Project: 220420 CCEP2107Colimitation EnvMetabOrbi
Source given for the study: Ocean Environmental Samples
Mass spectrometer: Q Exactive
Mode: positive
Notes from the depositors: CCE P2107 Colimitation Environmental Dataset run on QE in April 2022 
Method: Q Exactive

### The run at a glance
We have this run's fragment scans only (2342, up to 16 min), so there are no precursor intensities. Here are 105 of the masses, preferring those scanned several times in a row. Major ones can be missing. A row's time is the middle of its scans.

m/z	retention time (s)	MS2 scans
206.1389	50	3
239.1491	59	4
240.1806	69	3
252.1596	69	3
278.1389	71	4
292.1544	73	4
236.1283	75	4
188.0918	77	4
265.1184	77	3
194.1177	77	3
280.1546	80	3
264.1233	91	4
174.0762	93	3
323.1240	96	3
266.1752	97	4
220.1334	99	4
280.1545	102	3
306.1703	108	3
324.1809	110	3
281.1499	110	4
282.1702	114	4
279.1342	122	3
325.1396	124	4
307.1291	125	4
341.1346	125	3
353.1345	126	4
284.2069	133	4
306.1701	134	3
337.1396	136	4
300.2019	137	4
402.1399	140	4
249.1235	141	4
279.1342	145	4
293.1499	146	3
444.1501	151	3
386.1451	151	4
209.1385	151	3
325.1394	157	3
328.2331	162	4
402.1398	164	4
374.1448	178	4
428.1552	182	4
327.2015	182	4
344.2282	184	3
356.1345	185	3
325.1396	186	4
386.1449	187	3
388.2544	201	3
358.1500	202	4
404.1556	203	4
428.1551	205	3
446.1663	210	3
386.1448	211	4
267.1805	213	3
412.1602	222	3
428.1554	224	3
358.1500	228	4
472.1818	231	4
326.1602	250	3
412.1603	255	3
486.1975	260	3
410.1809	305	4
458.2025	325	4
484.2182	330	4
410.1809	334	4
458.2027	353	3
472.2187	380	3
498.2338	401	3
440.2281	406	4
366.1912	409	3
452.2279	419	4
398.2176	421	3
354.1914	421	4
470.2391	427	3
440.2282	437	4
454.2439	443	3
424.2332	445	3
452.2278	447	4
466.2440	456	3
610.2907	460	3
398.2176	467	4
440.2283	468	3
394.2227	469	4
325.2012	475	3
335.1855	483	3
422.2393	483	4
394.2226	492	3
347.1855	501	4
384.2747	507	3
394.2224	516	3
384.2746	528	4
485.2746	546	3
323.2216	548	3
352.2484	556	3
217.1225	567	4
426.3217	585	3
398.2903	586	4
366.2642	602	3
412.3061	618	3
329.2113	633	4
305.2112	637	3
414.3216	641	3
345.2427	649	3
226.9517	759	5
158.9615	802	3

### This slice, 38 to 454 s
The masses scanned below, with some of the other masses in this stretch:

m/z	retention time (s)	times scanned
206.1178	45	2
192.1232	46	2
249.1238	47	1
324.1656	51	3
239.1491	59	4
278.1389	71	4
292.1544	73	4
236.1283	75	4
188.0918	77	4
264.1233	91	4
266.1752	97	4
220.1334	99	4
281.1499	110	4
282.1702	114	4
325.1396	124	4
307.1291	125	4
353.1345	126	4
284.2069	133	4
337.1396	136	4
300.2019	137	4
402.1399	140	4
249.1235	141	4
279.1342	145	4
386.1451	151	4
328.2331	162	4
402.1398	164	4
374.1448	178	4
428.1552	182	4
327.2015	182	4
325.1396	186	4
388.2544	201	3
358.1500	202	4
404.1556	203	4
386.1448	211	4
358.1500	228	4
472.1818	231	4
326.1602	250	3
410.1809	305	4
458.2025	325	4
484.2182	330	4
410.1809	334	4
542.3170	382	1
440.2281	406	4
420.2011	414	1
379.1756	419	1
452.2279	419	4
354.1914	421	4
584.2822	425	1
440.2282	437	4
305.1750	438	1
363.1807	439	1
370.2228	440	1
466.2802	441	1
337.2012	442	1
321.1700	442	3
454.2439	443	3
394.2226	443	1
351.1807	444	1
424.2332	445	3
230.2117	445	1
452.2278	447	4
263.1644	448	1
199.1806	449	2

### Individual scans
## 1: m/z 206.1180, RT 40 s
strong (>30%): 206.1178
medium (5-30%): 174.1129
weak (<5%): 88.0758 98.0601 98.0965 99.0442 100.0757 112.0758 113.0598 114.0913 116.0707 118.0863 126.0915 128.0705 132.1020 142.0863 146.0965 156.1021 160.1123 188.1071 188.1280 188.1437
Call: Losses from the precursor: H2O to 188.1071, CH2O2 to 160.1123, C2H4O2 to 146.0965, C6H6 to 128.0705. Ion formula probably C12H16NO2+. Confidence 0.81.

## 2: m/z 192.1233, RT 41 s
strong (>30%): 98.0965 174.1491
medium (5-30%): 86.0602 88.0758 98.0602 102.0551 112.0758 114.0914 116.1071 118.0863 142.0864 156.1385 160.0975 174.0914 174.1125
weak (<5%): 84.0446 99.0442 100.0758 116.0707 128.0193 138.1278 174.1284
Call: Losses from the precursor: H2O to 174.1125, CH4O to 160.0975. Ion C8H18NO4+, likely [M+H]+ of C8H17NO4; structure open.

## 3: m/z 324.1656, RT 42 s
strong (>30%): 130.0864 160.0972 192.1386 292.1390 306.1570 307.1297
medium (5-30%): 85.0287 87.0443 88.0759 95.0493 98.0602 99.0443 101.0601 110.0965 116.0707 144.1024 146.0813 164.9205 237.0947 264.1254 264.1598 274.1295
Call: Losses from the precursor: CH4O to 292.1390, C6H12O6 to 144.1024. Ion C13H26NO8+, likely [M+H]+ of C13H25NO8; structure open. A better scan would help confirm this. Confidence 0.89.

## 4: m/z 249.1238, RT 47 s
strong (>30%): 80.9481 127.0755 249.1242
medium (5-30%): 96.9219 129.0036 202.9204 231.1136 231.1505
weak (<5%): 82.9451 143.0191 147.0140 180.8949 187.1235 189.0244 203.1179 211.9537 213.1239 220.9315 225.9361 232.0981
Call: Losses from the precursor: H2O to 231.1136. Ion formula C13H17N2O3+; adduct and structure open. A better scan would help confirm this.

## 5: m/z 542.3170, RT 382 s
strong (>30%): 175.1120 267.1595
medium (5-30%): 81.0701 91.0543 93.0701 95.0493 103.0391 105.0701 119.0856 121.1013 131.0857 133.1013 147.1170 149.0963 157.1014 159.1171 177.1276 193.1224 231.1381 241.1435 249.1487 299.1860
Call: Ion formula probably C24H48NO12+. Another ion of the same compound would help confirm this. Confidence 0.78.

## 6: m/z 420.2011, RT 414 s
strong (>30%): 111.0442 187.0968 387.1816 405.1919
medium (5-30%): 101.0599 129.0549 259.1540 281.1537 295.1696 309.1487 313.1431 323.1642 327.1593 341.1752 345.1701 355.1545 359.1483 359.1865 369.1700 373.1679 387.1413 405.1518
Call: Losses from the precursor: C2H5NO2 to 345.1701. Ion formula probably C22H30NO7+. Another ion of the same compound would help confirm this. Confidence 0.51.

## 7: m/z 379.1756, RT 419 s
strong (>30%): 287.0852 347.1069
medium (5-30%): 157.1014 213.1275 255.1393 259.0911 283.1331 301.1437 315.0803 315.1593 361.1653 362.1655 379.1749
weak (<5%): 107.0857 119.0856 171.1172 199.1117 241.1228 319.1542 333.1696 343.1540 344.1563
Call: Ion C20H27O7+, likely [M+H]+ of C20H26O7; structure open. Some main peaks are unassigned, so the spectrum may be mixed.

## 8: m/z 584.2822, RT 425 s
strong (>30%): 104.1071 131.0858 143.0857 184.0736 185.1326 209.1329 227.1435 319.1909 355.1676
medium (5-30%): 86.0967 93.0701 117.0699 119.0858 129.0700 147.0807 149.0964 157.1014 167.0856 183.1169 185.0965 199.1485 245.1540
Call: By mass alone: 157.1014 C12H13+, 149.0964 C10H13O+, 143.0857 C11H11+, 131.0858 C10H11+, 104.1071 C5H14NO+. Commonly read as 104.1071 (choline), though other structures fit. Formula candidates: C27H42N3O11+, score 0.37.

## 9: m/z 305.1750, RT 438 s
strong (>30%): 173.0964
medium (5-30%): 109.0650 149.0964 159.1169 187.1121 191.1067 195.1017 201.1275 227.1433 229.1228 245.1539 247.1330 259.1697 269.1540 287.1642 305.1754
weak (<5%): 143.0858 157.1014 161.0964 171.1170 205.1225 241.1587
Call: Ion formula C18H25O4+; adduct and structure open. Confidence 1.00.

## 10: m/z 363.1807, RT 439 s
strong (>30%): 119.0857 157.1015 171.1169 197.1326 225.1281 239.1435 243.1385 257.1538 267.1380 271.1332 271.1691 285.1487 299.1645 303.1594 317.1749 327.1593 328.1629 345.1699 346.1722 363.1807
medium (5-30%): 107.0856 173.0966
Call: Ion formula C20H27O6+; adduct and structure open. Confidence 1.00.

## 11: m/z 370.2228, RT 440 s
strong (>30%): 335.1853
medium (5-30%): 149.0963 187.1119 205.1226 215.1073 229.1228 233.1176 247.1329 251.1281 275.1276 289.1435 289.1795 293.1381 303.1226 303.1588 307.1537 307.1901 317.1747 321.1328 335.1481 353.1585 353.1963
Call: Ion C19H32NO6+, likely [M+NH4]+ of C19H28O6; structure open. Confidence 0.97.

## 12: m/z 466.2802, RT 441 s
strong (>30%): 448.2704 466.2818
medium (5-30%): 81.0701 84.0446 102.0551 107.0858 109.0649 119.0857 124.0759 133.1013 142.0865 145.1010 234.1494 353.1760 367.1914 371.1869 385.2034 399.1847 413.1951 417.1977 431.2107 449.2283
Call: Ion formula C25H40NO7+; adduct and structure open. Confidence 1.00.

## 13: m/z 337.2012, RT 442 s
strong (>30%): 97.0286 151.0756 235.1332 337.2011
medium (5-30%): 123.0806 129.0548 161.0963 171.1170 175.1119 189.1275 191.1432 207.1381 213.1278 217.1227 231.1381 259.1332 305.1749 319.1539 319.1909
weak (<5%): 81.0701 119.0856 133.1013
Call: Ion formula C19H29O5+; adduct and structure open. Confidence 1.00.

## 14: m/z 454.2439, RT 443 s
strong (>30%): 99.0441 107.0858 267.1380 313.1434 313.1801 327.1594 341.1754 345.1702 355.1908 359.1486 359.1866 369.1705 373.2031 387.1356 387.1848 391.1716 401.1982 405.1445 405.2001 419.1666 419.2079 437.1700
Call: Ion formula C23H36NO8+; adduct and structure open. Confidence 1.00.

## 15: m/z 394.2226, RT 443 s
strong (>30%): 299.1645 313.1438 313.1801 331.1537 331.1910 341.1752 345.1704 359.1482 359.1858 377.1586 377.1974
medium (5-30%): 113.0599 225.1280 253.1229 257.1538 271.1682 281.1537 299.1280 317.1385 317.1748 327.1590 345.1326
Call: Ion C21H32NO6+, likely [M+NH4]+ of C21H28O6; structure open. Confidence 0.95.

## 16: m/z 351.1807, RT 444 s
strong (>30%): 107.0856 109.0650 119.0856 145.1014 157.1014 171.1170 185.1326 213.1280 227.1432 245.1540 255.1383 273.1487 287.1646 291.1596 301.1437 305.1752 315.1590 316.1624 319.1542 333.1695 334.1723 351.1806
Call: Ion formula C19H27O6+; adduct and structure open. Confidence 1.00.

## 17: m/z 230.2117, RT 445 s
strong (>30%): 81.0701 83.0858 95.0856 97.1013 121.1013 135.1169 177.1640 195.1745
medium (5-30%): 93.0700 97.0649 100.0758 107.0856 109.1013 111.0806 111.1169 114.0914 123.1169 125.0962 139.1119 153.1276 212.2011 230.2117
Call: Ion formula C13H28NO2+; adduct and structure open. Confidence 0.99. Likely class: Fatty Acyls.

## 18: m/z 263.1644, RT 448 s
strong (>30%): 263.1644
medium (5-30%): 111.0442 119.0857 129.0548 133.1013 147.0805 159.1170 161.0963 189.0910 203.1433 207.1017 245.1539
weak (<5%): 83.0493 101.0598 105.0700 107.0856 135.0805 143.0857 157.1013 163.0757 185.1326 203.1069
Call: Ion formula C16H23O3+; adduct and structure open. Confidence 1.00.

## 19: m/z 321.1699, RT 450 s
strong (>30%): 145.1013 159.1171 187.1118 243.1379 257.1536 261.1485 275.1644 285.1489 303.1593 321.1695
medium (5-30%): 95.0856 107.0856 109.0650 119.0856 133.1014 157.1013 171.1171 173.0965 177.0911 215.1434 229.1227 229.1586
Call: Ion formula C18H25O5+; adduct and structure open. Confidence 1.00.

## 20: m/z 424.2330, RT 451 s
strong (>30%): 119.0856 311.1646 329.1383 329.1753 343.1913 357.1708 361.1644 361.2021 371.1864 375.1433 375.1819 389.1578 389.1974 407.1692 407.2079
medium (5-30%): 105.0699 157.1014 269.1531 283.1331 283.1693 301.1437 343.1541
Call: Ion C22H34NO7+, likely [M+NH4]+ of C22H30O7; structure open. Confidence 0.96.

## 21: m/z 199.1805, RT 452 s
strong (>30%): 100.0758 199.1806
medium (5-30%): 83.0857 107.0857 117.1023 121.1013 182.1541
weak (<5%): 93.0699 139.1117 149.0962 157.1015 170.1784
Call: Ion C11H23N2O+, likely [M+H]+ of C11H22N2O; structure open. Confidence 0.96.

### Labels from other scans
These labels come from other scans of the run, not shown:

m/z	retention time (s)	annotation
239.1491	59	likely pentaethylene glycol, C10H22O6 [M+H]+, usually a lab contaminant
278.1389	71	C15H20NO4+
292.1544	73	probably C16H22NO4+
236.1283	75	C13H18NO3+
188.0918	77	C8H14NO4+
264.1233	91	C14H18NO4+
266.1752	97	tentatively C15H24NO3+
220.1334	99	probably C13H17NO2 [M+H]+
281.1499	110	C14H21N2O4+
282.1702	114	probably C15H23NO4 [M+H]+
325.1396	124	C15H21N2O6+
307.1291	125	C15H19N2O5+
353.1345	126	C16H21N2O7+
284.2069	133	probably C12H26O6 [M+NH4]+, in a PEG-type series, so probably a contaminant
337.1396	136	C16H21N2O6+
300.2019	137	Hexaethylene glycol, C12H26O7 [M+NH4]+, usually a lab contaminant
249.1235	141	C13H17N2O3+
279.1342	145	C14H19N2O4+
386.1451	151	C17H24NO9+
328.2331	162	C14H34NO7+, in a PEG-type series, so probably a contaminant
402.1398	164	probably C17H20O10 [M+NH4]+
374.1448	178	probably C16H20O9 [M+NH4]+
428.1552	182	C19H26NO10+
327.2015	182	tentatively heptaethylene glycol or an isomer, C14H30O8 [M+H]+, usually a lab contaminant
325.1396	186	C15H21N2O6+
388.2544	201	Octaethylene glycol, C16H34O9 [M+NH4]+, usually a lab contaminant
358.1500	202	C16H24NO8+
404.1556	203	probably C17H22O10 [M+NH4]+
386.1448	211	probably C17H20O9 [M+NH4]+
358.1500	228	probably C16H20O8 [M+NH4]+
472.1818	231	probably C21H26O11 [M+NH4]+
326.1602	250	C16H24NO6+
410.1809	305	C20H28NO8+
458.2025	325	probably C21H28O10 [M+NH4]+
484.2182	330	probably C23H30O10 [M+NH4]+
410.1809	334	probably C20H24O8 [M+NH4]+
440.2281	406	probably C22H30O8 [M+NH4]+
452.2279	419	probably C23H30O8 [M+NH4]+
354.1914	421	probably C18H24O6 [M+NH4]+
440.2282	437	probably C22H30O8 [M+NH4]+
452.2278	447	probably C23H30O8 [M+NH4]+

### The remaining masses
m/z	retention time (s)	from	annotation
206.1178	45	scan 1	tentatively C12H16NO2+
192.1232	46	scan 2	probably C8H17NO4 [M+H]+
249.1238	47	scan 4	probably C13H17N2O3+
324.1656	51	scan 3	probably C13H25NO8 [M+H]+
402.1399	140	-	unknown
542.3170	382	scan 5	tentatively C24H48NO12+
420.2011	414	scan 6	tentatively C22H30NO7+
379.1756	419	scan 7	probably C20H26O7 [M+H]+ (the spectrum may be mixed)
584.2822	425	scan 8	unknown
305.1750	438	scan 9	C18H25O4+
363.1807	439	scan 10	C20H27O6+
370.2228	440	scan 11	probably C19H28O6 [M+NH4]+
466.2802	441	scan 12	C25H40NO7+
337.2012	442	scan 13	C19H29O5+
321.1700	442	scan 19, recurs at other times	C18H25O5+ (perhaps background, or a peak's tail)
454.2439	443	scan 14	C23H36NO8+
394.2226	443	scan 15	probably C21H28O6 [M+NH4]+
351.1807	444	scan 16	C19H27O6+
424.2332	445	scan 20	probably C22H30O7 [M+NH4]+
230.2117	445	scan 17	C13H28NO2+
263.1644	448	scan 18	C16H23O3+
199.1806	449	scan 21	probably C11H22N2O [M+H]+